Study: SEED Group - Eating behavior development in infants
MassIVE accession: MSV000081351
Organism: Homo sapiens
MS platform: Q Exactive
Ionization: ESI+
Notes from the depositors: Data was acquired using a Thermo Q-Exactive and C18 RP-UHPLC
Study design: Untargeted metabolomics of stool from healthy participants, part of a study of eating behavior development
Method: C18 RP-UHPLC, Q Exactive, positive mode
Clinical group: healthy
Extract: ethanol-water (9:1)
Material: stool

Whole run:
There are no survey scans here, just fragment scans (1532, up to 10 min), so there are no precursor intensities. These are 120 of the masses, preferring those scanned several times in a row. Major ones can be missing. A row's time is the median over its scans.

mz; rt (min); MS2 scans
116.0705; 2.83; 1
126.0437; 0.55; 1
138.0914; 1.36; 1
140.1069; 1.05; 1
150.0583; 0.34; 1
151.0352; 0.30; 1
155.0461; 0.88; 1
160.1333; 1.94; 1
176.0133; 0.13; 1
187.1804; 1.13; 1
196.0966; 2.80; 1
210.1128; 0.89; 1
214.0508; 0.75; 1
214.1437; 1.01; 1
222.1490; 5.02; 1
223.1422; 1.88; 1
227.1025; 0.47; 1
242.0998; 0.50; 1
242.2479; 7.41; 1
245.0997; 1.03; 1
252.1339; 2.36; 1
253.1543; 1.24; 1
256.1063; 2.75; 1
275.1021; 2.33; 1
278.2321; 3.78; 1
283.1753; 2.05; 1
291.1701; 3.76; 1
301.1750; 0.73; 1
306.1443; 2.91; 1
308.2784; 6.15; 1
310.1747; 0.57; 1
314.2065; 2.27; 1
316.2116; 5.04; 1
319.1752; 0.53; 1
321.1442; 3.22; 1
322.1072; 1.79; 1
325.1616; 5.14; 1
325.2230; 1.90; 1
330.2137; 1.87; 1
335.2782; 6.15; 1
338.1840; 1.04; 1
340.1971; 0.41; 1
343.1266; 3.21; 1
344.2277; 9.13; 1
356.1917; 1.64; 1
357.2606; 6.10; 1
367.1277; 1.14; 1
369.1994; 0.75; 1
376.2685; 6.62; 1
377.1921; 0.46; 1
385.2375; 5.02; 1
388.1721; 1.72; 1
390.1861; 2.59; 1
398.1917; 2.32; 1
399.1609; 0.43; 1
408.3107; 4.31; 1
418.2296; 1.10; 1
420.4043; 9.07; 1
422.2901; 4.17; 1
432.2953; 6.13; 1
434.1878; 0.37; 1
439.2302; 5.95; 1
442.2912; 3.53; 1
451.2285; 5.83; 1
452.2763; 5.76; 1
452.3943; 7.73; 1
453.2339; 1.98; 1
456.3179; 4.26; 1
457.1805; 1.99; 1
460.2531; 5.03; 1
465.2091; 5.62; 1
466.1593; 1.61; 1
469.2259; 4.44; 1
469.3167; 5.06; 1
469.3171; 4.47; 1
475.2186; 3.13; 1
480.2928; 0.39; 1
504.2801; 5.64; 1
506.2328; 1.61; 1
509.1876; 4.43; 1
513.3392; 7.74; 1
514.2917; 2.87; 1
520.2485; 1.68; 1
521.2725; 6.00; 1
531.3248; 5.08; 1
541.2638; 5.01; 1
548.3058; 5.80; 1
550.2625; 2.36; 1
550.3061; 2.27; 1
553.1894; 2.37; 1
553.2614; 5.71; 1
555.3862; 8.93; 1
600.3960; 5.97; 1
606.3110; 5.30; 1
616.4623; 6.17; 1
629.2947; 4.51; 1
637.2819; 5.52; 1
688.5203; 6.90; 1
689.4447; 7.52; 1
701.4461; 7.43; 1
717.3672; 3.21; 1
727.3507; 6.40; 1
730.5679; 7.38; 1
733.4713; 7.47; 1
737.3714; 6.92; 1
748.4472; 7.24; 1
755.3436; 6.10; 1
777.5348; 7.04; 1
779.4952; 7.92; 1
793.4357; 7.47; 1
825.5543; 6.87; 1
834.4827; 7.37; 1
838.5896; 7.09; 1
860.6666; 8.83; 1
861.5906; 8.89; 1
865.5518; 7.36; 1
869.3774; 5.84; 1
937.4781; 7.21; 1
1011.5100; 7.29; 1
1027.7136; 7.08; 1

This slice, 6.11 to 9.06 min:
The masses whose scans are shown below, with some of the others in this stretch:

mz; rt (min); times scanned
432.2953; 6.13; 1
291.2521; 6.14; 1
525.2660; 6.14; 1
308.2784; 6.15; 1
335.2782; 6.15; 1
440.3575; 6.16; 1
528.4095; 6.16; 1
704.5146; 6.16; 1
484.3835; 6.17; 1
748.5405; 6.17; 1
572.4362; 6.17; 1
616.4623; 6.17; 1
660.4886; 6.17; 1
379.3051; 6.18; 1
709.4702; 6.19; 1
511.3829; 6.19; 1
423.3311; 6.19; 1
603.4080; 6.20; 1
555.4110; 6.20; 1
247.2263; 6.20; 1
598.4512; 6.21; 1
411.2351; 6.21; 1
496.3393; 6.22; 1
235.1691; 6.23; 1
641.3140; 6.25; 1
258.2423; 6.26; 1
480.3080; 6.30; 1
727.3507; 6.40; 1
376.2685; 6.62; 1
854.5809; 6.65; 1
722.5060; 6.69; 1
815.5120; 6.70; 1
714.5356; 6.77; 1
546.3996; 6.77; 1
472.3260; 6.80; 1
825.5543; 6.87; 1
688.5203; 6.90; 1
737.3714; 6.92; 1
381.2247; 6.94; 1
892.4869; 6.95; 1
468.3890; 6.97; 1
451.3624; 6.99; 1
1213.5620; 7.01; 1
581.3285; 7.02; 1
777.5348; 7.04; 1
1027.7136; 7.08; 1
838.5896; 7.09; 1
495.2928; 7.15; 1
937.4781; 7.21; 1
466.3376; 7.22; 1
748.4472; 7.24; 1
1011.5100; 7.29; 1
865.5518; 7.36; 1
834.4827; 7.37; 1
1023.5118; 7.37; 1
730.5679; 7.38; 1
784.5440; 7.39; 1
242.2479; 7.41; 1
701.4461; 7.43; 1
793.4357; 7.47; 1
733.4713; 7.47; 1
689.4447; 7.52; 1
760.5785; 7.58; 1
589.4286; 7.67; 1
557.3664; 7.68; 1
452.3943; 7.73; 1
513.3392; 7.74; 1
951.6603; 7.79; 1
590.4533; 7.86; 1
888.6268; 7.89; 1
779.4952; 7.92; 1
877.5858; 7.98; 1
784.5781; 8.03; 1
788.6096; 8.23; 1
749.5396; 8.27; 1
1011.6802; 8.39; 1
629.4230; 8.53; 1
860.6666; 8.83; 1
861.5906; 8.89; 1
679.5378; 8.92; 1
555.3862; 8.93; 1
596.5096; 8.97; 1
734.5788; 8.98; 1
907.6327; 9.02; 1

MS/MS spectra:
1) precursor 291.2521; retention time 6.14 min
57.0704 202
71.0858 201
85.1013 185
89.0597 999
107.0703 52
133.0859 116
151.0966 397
[M+H]+ of C16H34O4; a weak lead is 2-[2-(2-decoxyethoxy)ethoxy]ethanol, CCCCCCCCCCOCCOCCOCCO or something close to it. Estimated probability 0.53. Class: Organooxygen compounds.
Peaks:
m/z 57.0704 C4H9+
m/z 71.0858 C5H11+
m/z 85.1013 C6H13+
m/z 107.0703 C4H11O3+
m/z 151.0966 C6H15O4+

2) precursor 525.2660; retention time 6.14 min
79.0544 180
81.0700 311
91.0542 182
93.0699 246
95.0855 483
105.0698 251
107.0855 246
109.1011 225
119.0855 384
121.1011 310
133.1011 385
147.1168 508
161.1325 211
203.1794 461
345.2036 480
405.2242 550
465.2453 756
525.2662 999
Mass differences fit C2H4O2 to 465.2453, C6H12O6 to 345.2036. Fragments with one fitting formula: 161.1325 C12H17+, 147.1168 C11H15+, 121.1011 C9H13+, 119.0855 C9H11+, 109.1011 C8H13+, 107.0855 C8H11+, 105.0698 C8H9+, 95.0855 C7H11+, 93.0699 C7H9+, 91.0542 C7H7+, 81.0700 C6H9+, 79.0544 C6H7+. Ranked ion formulas (unconfirmed): C22H41N2O12+ 0.34.

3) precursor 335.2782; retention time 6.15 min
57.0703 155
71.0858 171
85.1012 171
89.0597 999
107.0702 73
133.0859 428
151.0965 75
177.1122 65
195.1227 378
[M+H]+ of C18H38O5; a weak lead is 2-[2-[2-(2-decoxyethoxy)ethoxy]ethoxy]ethanol, CCCCCCCCCCOCCOCCOCCOCCO or something close to it. Estimated probability 0.70. Class: Organooxygen compounds.
Peaks:
m/z 57.0703 C4H9+
m/z 71.0858 C5H11+
m/z 85.1012 C6H13+
m/z 107.0702 C4H11O3+
m/z 151.0965 C6H15O4+
m/z 195.1227 C8H19O5+

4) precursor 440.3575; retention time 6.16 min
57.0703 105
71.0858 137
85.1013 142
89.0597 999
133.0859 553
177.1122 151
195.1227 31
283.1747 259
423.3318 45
[M+NH4]+ of C22H46O7; a weak lead is CCCCCCCCCCOCCOCCOCCOCCOCCOCCO or something close to it. Estimated probability 0.63. Class: Organooxygen compounds.
Peaks:
m/z 57.0703 C4H9+
m/z 71.0858 C5H11+
m/z 85.1013 C6H13+
m/z 89.0597 C4H9O2+
m/z 177.1122 C8H17O4+
m/z 283.1747 C12H27O7+
m/z 423.3318 C22H47O7+ (loss of NH3)

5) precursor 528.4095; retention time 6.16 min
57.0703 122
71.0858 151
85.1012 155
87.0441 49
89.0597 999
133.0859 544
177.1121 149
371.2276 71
Likely CCCCCCCCCCOCCOCCOCCOCCOCCOCCOCCOCCO or a close isomer (C26H54O9, [M+NH4]+). Estimated probability 0.71. Class: Organooxygen compounds.
Peaks:
m/z 57.0703 C4H9+
m/z 71.0858 C5H11+
m/z 85.1012 C6H13+
m/z 87.0441 C4H7O2+
m/z 89.0597 C4H9O2+
m/z 177.1121 C8H17O4+
m/z 371.2276 C16H35O9+

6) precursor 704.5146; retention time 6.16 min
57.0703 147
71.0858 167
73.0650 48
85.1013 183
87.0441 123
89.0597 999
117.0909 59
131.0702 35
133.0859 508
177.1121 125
[M+NH4]+ of C34H70O13; a weak lead is CCCCCCCCCCOCCOCCOCCOCCOCCOCCOCCOCCOCCOCCOCCOCCO or something close to it. Estimated probability 0.58. Class: Organooxygen compounds.
Peaks:
m/z 57.0703 C4H9+
m/z 71.0858 C5H11+
m/z 73.0650 C4H9O+
m/z 85.1013 C6H13+
m/z 87.0441 C4H7O2+
m/z 89.0597 C4H9O2+
m/z 117.0909 C6H13O2+
m/z 177.1121 C8H17O4+

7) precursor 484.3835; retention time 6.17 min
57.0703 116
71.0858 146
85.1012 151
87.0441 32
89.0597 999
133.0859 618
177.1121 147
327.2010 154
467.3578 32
[M+NH4]+ of C24H50O8; a weak lead is CCCCCCCCCCOCCOCCOCCOCCOCCOCCOCCO or something close to it. Estimated probability 0.67. Class: Organooxygen compounds.
Peaks:
m/z 57.0703 C4H9+
m/z 71.0858 C5H11+
m/z 85.1012 C6H13+
m/z 89.0597 C4H9O2+
m/z 177.1121 C8H17O4+
m/z 327.2010 C14H31O8+

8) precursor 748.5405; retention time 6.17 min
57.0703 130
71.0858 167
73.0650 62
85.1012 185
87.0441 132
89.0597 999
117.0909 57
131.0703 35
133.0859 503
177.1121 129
[M+NH4]+ of C36H74O14; a weak lead is CCCCCCCCCCOCCOCCOCCOCCOCCOCCOCCOCCOCCOCCOCCOCCOCCO or something close to it. Estimated probability 0.61. Class: Organooxygen compounds.
Peaks:
m/z 57.0703 C4H9+
m/z 71.0858 C5H11+
m/z 73.0650 C4H9O+
m/z 85.1012 C6H13+
m/z 87.0441 C4H7O2+
m/z 89.0597 C4H9O2+
m/z 117.0909 C6H13O2+
m/z 177.1121 C8H17O4+

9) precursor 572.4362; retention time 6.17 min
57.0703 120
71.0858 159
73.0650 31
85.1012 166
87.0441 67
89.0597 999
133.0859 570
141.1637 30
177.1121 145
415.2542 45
[M+NH4]+ of C28H58O10; a weak lead is CCCCCCCCCCOCCOCCOCCOCCOCCOCCOCCOCCOCCO or something close to it. Estimated probability 0.54. Class: Organooxygen compounds.
Peaks:
m/z 57.0703 C4H9+
m/z 71.0858 C5H11+
m/z 85.1012 C6H13+
m/z 87.0441 C4H7O2+
m/z 89.0597 C4H9O2+
m/z 177.1121 C8H17O4+
m/z 415.2542 C18H39O10+

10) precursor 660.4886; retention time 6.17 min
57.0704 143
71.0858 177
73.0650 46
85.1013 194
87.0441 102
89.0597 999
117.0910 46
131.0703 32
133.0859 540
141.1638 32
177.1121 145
[M+NH4]+ of C32H66O12; a weak lead is CCCCCCCCCCOCCOCCOCCOCCOCCOCCOCCOCCOCCOCCOCCO or something close to it. Estimated probability 0.61. Class: Organooxygen compounds.
Peaks:
m/z 57.0704 C4H9+
m/z 71.0858 C5H11+
m/z 73.0650 C4H9O+
m/z 85.1013 C6H13+
m/z 87.0441 C4H7O2+
m/z 89.0597 C4H9O2+
m/z 117.0910 C6H13O2+
m/z 177.1121 C8H17O4+

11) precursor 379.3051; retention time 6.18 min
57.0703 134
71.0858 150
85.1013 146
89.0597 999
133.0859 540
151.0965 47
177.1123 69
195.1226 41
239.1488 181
[M+H]+ of C20H42O6; a weak lead is 2-[2-[2-[2-(2-decoxyethoxy)ethoxy]ethoxy]ethoxy]ethanol, CCCCCCCCCCOCCOCCOCCOCCOCCO or something close to it. Estimated probability 0.63. Class: Organooxygen compounds.
Peaks:
m/z 57.0703 C4H9+
m/z 71.0858 C5H11+
m/z 85.1013 C6H13+
m/z 89.0597 C4H9O2+
m/z 151.0965 C6H15O4+
m/z 177.1123 C8H17O4+
m/z 195.1226 C8H19O5+
m/z 239.1488 C10H23O6+

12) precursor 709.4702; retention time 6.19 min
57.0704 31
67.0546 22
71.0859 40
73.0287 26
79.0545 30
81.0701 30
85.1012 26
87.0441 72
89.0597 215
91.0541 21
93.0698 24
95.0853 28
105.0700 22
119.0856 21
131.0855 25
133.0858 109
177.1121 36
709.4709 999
Elutes with scan 6, and the two masses fit one molecule, C34H70O13, as [M+NH4]+ there and [M+Na]+ here. The ion is then C34H70NaO13+.
Peaks:
m/z 57.0704 C4H9+
m/z 67.0546 C5H7+
m/z 71.0859 C5H11+
m/z 73.0287 C3H5O2+
m/z 79.0545 C6H7+
m/z 81.0701 C6H9+
m/z 85.1012 C6H13+
m/z 87.0441 C4H7O2+
m/z 89.0597 C4H9O2+
m/z 91.0541 C7H7+
m/z 93.0698 C7H9+
m/z 95.0853 C7H11+
m/z 105.0700 C8H9+
m/z 119.0856 C9H11+
m/z 131.0855 C10H11+
m/z 177.1121 C8H17O4+
m/z 709.4709 C34H70NaO13+ precursor

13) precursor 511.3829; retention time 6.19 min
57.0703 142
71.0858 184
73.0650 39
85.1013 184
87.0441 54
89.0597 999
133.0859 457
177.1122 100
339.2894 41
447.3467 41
Comes out with scan 5, and the two masses fit one molecule, C26H54O9, as [M+NH4]+ there and [M+H]+ here. [M+H]+ of C26H54O9; a weak lead is CCCCCCCCCCOCCOCCOCCOCCOCCOCCOCCOCCO or something close to it. Estimated probability 0.62. Class: Organooxygen compounds.
Peaks:
m/z 57.0703 C4H9+
m/z 71.0858 C5H11+
m/z 85.1013 C6H13+
m/z 87.0441 C4H7O2+
m/z 89.0597 C4H9O2+
m/z 177.1122 C8H17O4+

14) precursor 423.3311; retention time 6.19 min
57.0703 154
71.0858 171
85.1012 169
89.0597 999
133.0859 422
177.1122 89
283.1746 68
Elutes with scan 4, and together they fit one molecule, C22H46O7, as [M+NH4]+ there and [M+H]+ here. [M+H]+ of C22H46O7; a weak lead is CCCCCCCCCCOCCOCCOCCOCCOCCOCCO or something close to it. Estimated probability 0.60. Class: Organooxygen compounds.
Peaks:
m/z 57.0703 C4H9+
m/z 71.0858 C5H11+
m/z 85.1012 C6H13+
m/z 89.0597 C4H9O2+
m/z 177.1122 C8H17O4+
m/z 283.1746 C12H27O7+

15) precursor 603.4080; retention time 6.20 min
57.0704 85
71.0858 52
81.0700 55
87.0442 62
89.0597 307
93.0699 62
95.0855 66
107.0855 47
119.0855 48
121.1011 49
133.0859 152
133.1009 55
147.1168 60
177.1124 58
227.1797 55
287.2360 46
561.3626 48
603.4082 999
Mass differences fit C3H6 to 561.3626. Fragments with one fitting formula: 147.1168 C11H15+, 121.1011 C9H13+, 119.0855 C9H11+, 107.0855 C8H11+, 95.0855 C7H11+, 93.0699 C7H9+, 89.0597 C4H9O2+, 87.0442 C4H7O2+, 81.0700 C6H9+, 71.0858 C5H11+, 57.0704 C4H9+. Ranked ion formulas (unconfirmed): C32H59O10+ 0.23.

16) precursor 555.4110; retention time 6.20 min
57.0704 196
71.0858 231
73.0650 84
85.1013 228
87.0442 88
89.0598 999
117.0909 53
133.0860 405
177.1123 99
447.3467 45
Appears at about the same time as scan 9, and the two masses fit one molecule, C28H58O10, as [M+NH4]+ there and [M+H]+ here. [M+H]+ of C28H58O10; a weak lead is CCCCCCCCCCOCCOCCOCCOCCOCCOCCOCCOCCOCCO or something close to it. Estimated probability 0.52. Class: Organooxygen compounds.
Peaks:
m/z 57.0704 C4H9+
m/z 71.0858 C5H11+
m/z 73.0650 C4H9O+
m/z 85.1013 C6H13+
m/z 87.0442 C4H7O2+
m/z 89.0598 C4H9O2+
m/z 117.0909 C6H13O2+
m/z 177.1123 C8H17O4+

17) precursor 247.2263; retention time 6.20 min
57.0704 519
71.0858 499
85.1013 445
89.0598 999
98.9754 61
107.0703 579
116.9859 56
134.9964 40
[M+H]+ of C14H30O3; a weak lead is 2-(2-decoxyethoxy)ethanol, CCCCCCCCCCOCCOCCO or something close to it. Estimated probability 0.69. Class: Organooxygen compounds.
Peaks:
m/z 57.0704 C4H9+
m/z 71.0858 C5H11+
m/z 85.1013 C6H13+
m/z 107.0703 C4H11O3+

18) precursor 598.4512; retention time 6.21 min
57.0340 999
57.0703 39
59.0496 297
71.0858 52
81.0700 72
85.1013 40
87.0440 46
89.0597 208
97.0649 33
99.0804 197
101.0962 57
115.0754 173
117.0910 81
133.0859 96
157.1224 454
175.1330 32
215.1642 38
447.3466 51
Ion C30H64NO10+, likely [M+NH4]+ of C30H60O10; structure open. Estimated probability 0.81.
Peaks:
m/z 57.0340 C3H5O+
m/z 59.0496 C3H7O+
m/z 71.0858 C5H11+
m/z 81.0700 C6H9+
m/z 85.1013 C6H13+
m/z 87.0440 C4H7O2+
m/z 89.0597 C4H9O2+
m/z 99.0804 C6H11O+
m/z 101.0962 C6H13O+
m/z 115.0754 C6H11O2+
m/z 117.0910 C6H13O2+
m/z 157.1224 C9H17O2+
Candidates for C30H60O10 [M+NH4]+, with the chance of each:
C=CCOCC(C)OCC(C)OCC(C)OCC(C)OCC(C)OCC(C)OCC(C)OCC(C)OCC(C)O (in silico) (7%)
C=CCOC(C)COC(C)COC(C)COC(C)COC(C)COC(C)COC(C)COC(C)COC(C)CO (in silico) (4%)
something else (89%)

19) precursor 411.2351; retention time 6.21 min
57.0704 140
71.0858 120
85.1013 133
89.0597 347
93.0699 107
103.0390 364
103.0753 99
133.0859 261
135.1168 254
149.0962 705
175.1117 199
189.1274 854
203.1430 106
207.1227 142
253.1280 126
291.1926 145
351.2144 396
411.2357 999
Ion C20H36NaO7+, likely [M+Na]+ of C20H36O7; structure open. A better scan would help confirm this. Estimated probability 0.91.
Peaks:
m/z 57.0704 C4H9+
m/z 71.0858 C5H11+
m/z 85.1013 C6H13+
m/z 89.0597 C4H9O2+
m/z 93.0699 C7H9+
m/z 103.0390 C4H7O3+
m/z 103.0753 C5H11O2+
m/z 135.1168 C10H15+
m/z 149.0962 C10H13O+
m/z 175.1117 C12H15O+
m/z 189.1274 C13H17O+
m/z 203.1430 C14H19O+
m/z 207.1227 C9H19O5+
m/z 253.1280 C10H21O7+
m/z 291.1926 C16H28NaO3+
m/z 351.2144 C18H32NaO5+ (loss of C2H4O2)
m/z 411.2357 C20H36NaO7+ precursor

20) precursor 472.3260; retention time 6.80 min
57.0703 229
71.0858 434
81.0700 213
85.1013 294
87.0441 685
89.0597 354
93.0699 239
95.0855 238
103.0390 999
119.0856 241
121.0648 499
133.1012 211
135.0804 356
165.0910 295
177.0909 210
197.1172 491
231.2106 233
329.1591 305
Tentative composition C25H46NO7+. Estimated probability 0.54.
Peaks:
m/z 57.0703 C4H9+
m/z 71.0858 C5H11+
m/z 81.0700 C6H9+
m/z 85.1013 C6H13+
m/z 87.0441 C4H7O2+
m/z 93.0699 C7H9+
m/z 95.0855 C7H11+
m/z 103.0390 C4H7O3+
m/z 119.0856 C9H11+
m/z 121.0648 C8H9O+
m/z 135.0804 C9H11O+
m/z 165.0910 C10H13O2+
m/z 177.0909 C11H13O2+
m/z 197.1172 C11H17O3+
m/z 231.2106 C17H27+
m/z 329.1591 C16H25O7+
Candidates for C25H42O7 [M+NH4]+, with the chance of each:
CCCCCCCCCc1ccc(OCCOCCOCCOCCOCC(=O)O)cc1 (22%)
something else (78%)

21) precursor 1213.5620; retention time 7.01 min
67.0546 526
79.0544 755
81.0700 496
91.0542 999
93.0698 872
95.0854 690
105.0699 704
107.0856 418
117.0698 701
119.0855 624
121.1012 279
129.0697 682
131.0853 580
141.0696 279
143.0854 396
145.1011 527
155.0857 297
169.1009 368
Fragments with one fitting formula: 169.1009 C13H13+, 155.0857 C12H11+, 145.1011 C11H13+, 143.0854 C11H11+, 141.0696 C11H9+, 131.0853 C10H11+, 129.0697 C10H9+, 121.1012 C9H13+, 119.0855 C9H11+, 117.0698 C9H9+, 107.0856 C8H11+, 105.0699 C8H9+, 95.0854 C7H11+, 93.0698 C7H9+, 91.0542 C7H7+, 81.0700 C6H9+, 79.0544 C6H7+, 67.0546 C5H7+.

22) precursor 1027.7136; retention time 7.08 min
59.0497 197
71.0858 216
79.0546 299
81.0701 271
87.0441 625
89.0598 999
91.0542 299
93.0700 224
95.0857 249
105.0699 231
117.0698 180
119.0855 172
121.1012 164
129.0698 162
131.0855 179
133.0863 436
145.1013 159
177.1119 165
Ion C51H104NaO18+, likely [M+Na]+ of C51H104O18; structure open. Another ion of the same compound would help confirm this. Estimated probability 0.72.
Peaks:
m/z 59.0497 C3H7O+
m/z 71.0858 C5H11+
m/z 79.0546 C6H7+
m/z 81.0701 C6H9+
m/z 87.0441 C4H7O2+
m/z 89.0598 C4H9O2+
m/z 91.0542 C7H7+
m/z 93.0700 C7H9+
m/z 95.0857 C7H11+
m/z 105.0699 C8H9+
m/z 117.0698 C9H9+
m/z 119.0855 C9H11+
m/z 121.1012 C9H13+
m/z 129.0698 C10H9+
m/z 131.0855 C10H11+
m/z 145.1013 C11H13+
m/z 177.1119 C8H17O4+

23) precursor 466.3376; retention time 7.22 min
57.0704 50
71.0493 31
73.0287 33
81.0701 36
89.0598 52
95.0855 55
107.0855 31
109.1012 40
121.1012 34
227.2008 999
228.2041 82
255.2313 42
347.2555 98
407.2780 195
Fragments with one fitting formula: 95.0855 C7H11+, 89.0598 C4H9O2+. Ranked ion formulas (unconfirmed): C23H48NO8+ 0.19.

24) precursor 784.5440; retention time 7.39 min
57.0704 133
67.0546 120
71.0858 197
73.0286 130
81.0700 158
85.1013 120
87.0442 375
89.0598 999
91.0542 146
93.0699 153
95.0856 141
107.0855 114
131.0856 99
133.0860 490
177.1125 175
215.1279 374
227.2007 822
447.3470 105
Ion C39H78NO14+, likely [M+NH4]+ of C39H74O14; structure open. A better scan would help confirm this. Estimated probability 0.82.
Peaks:
m/z 57.0704 C4H9+
m/z 67.0546 C5H7+
m/z 71.0858 C5H11+
m/z 73.0286 C3H5O2+
m/z 81.0700 C6H9+
m/z 85.1013 C6H13+
m/z 87.0442 C4H7O2+
m/z 89.0598 C4H9O2+
m/z 91.0542 C7H7+
m/z 93.0699 C7H9+
m/z 95.0856 C7H11+
m/z 107.0855 C8H11+
m/z 131.0856 C10H11+
m/z 177.1125 C8H17O4+
m/z 215.1279 C11H19O4+
m/z 227.2007 C14H27O2+

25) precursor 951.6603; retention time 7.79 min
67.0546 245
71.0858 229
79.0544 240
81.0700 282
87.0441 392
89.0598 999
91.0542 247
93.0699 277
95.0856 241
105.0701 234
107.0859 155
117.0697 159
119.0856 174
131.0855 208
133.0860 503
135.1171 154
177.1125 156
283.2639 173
Fragments with one fitting formula: 135.1171 C10H15+, 131.0855 C10H11+, 119.0856 C9H11+, 117.0697 C9H9+, 107.0859 C8H11+, 105.0701 C8H9+, 95.0856 C7H11+, 93.0699 C7H9+, 91.0542 C7H7+, 89.0598 C4H9O2+, 87.0441 C4H7O2+, 81.0700 C6H9+, 79.0544 C6H7+, 71.0858 C5H11+, 67.0546 C5H7+.

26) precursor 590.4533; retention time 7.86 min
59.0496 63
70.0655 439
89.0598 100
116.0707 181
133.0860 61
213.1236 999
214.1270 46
Fragments with one fitting formula: 116.0707 C5H10NO2+, 89.0598 C4H9O2+, 70.0655 C4H8N+, 59.0496 C3H7O+. Ranked ion formulas (unconfirmed): C34H60N3O5+ 0.21.

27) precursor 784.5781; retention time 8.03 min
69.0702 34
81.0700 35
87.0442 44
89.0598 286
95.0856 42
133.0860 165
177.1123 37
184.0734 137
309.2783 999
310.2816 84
Ion C40H82NO13+, likely [M+NH4]+ of C40H78O13; structure open. A better scan would help confirm this. Estimated probability 0.85.
Peaks:
m/z 87.0442 C4H7O2+
m/z 89.0598 C4H9O2+
m/z 95.0856 C7H11+
m/z 309.2783 C20H37O2+
Candidates for C40H78O13 [M+NH4]+, with the chance of each:
CCCCCCCCC=CCCCCCCCC(=O)OCCOCCOCCOCCOCCOCCOCCOCCOCCOCCOCCO (in silico) (16%)
something else (84%)

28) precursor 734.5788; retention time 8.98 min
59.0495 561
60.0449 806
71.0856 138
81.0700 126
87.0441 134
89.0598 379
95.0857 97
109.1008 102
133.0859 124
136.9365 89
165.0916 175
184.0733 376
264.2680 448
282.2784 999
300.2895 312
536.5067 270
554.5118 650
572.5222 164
Fragments with one fitting formula: 165.0916 C10H13O2+, 109.1008 C8H13+, 95.0857 C7H11+, 89.0598 C4H9O2+, 87.0441 C4H7O2+, 81.0700 C6H9+, 71.0856 C5H11+, 60.0449 C2H6NO+, 59.0495 C3H7O+.

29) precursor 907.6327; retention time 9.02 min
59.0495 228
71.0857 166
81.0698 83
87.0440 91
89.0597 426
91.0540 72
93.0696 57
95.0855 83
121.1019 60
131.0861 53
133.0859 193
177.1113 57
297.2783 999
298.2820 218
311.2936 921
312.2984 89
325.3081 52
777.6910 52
Fragments with one fitting formula: 131.0861 C10H11+, 121.1019 C9H13+, 95.0855 C7H11+, 93.0696 C7H9+, 91.0540 C7H7+, 89.0597 C4H9O2+, 87.0440 C4H7O2+, 81.0698 C6H9+, 71.0857 C5H11+, 59.0495 C3H7O+.

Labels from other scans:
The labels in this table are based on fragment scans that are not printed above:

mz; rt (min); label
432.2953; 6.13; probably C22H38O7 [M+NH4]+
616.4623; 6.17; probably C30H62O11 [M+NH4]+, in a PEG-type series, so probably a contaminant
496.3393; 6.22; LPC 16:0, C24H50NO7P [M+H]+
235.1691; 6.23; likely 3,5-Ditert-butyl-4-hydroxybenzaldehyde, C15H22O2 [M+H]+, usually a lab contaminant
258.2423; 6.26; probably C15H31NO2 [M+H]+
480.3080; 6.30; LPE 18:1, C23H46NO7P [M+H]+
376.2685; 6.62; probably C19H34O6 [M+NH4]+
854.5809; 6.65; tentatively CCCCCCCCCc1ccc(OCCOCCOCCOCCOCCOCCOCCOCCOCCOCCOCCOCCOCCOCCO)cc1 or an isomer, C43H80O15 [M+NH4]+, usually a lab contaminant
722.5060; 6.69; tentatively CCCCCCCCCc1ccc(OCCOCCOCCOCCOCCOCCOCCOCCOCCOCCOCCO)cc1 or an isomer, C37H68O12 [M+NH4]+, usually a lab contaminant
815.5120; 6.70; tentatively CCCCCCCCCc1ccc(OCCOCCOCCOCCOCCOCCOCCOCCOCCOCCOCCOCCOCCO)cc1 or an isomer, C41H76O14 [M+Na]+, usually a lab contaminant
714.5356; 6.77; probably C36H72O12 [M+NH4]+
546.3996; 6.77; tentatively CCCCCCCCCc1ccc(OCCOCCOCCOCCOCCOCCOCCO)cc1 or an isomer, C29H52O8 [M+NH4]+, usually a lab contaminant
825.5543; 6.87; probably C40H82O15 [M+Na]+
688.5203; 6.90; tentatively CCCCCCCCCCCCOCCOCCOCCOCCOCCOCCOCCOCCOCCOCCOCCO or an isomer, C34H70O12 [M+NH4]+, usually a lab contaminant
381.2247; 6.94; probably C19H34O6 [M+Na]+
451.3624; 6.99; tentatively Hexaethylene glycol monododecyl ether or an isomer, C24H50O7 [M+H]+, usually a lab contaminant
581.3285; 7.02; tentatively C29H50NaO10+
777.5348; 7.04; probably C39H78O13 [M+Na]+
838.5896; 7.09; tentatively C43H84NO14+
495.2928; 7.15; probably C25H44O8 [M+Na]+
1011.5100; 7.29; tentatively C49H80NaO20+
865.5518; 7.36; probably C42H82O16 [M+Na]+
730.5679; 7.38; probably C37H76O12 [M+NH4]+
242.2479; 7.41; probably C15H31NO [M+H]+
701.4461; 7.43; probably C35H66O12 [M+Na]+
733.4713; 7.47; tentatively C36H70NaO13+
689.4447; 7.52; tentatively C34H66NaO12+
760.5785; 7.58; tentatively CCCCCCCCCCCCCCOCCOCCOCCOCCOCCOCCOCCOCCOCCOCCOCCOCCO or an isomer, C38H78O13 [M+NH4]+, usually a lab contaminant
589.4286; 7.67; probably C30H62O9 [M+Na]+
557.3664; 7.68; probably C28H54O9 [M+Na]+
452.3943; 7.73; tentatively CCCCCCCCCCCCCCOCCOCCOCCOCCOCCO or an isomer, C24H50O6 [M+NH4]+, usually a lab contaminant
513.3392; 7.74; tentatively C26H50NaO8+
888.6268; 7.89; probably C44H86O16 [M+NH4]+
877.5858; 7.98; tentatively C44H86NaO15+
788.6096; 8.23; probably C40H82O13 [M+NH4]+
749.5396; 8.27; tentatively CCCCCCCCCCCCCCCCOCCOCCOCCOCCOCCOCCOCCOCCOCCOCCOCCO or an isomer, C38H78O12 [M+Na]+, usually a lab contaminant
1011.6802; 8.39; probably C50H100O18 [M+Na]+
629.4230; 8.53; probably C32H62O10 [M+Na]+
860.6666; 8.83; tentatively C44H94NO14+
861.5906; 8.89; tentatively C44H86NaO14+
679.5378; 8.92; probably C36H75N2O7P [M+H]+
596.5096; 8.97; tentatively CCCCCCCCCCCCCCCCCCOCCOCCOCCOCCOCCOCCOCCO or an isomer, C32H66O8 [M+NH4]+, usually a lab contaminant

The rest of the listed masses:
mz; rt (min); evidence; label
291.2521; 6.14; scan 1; tentatively 2-[2-(2-decoxyethoxy)ethoxy]ethanol or an isomer, C16H34O4 [M+H]+, usually a lab contaminant
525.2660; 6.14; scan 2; unknown
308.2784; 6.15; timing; probably [M+NH4]+ of the molecule that gives 291.2521 (tentatively 2-[2-(2-decoxyethoxy)ethoxy]ethanol or an isomer), usually a lab contaminant
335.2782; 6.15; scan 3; tentatively 2-[2-[2-(2-decoxyethoxy)ethoxy]ethoxy]ethanol or an isomer, C18H38O5 [M+H]+, usually a lab contaminant
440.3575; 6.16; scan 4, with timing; probably [M+NH4]+ of the molecule that gives 423.3311 (tentatively CCCCCCCCCCOCCOCCOCCOCCOCCOCCO or an isomer), usually a lab contaminant
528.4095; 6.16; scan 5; likely CCCCCCCCCCOCCOCCOCCOCCOCCOCCOCCOCCO or an isomer, C26H54O9 [M+NH4]+, usually a lab contaminant
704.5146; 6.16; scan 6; tentatively CCCCCCCCCCOCCOCCOCCOCCOCCOCCOCCOCCOCCOCCOCCOCCO or an isomer, C34H70O13 [M+NH4]+, usually a lab contaminant
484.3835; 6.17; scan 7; tentatively CCCCCCCCCCOCCOCCOCCOCCOCCOCCOCCO or an isomer, C24H50O8 [M+NH4]+, usually a lab contaminant
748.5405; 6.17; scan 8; tentatively CCCCCCCCCCOCCOCCOCCOCCOCCOCCOCCOCCOCCOCCOCCOCCOCCO or an isomer, C36H74O14 [M+NH4]+, usually a lab contaminant
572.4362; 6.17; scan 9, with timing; probably [M+NH4]+ of the molecule that gives 555.4110 (tentatively CCCCCCCCCCOCCOCCOCCOCCOCCOCCOCCOCCOCCO or an isomer), usually a lab contaminant
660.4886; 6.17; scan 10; tentatively CCCCCCCCCCOCCOCCOCCOCCOCCOCCOCCOCCOCCOCCOCCO or an isomer, C32H66O12 [M+NH4]+, usually a lab contaminant
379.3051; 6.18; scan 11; tentatively 2-[2-[2-[2-(2-decoxyethoxy)ethoxy]ethoxy]ethoxy]ethanol or an isomer, C20H42O6 [M+H]+, usually a lab contaminant
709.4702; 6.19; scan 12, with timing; probably [M+Na]+ of the molecule that gives 704.5146 (C34H70O13), usually a lab contaminant
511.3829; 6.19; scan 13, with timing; probably [M+H]+ of the molecule that gives 528.4095 (likely CCCCCCCCCCOCCOCCOCCOCCOCCOCCOCCOCCO or an isomer), usually a lab contaminant
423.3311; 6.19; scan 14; tentatively CCCCCCCCCCOCCOCCOCCOCCOCCOCCO or an isomer, C22H46O7 [M+H]+, usually a lab contaminant
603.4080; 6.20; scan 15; unknown
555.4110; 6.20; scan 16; tentatively CCCCCCCCCCOCCOCCOCCOCCOCCOCCOCCOCCOCCO or an isomer, C28H58O10 [M+H]+, usually a lab contaminant
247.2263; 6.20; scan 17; tentatively 2-(2-decoxyethoxy)ethanol or an isomer, C14H30O3 [M+H]+, usually a lab contaminant
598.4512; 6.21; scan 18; probably C30H60O10 [M+NH4]+
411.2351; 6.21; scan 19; probably C20H36O7 [M+Na]+
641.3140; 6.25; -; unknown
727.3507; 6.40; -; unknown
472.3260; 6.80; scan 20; tentatively C25H46NO7+
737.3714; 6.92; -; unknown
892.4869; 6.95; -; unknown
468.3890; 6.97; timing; probably [M+NH4]+ of the molecule that gives 451.3624 (tentatively Hexaethylene glycol monododecyl ether or an isomer), usually a lab contaminant
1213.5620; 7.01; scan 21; unknown
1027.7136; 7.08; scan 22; probably C51H104O18 [M+Na]+
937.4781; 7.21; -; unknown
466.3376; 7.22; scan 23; unknown
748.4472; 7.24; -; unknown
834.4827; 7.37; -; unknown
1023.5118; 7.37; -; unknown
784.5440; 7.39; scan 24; probably C39H74O14 [M+NH4]+
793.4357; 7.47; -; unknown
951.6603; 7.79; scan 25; unknown
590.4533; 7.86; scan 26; unknown
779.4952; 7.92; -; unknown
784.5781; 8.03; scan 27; probably C40H78O13 [M+NH4]+
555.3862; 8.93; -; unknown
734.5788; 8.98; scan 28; unknown
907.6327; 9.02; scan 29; unknown

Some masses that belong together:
- At 6.14 min, 2 masses probably come from one molecule, tentatively 2-[2-(2-decoxyethoxy)ethoxy]ethanol or an isomer (C16H34O4), usually a lab contaminant: 291.2521 [M+H]+ and 308.2784 [M+NH4]+.
- At 6.16 min, 2 masses probably come from one molecule, likely CCCCCCCCCCOCCOCCOCCOCCOCCOCCOCCOCCO or an isomer (C26H54O9), usually a lab contaminant: 528.4095 [M+NH4]+ and 511.3829 [M+H]+.
- At 6.16 min, 2 masses probably come from one molecule, tentatively CCCCCCCCCCOCCOCCOCCOCCOCCOCCOCCOCCOCCOCCOCCOCCO or an isomer (C34H70O13), usually a lab contaminant: 704.5146 [M+NH4]+ and 709.4702 [M+Na]+.
- At 6.19 min, 2 masses probably come from one molecule, tentatively CCCCCCCCCCOCCOCCOCCOCCOCCOCCO or an isomer (C22H46O7), usually a lab contaminant: 423.3311 [M+H]+ and 440.3575 [M+NH4]+.
- At 6.20 min, 2 masses probably come from one molecule, tentatively CCCCCCCCCCOCCOCCOCCOCCOCCOCCOCCOCCOCCO or an isomer (C28H58O10), usually a lab contaminant: 555.4110 [M+H]+ and 572.4362 [M+NH4]+.
- At 6.99 min, 2 masses probably come from one molecule, tentatively Hexaethylene glycol monododecyl ether or an isomer (C24H50O7), usually a lab contaminant: 451.3624 [M+H]+ and 468.3890 [M+NH4]+.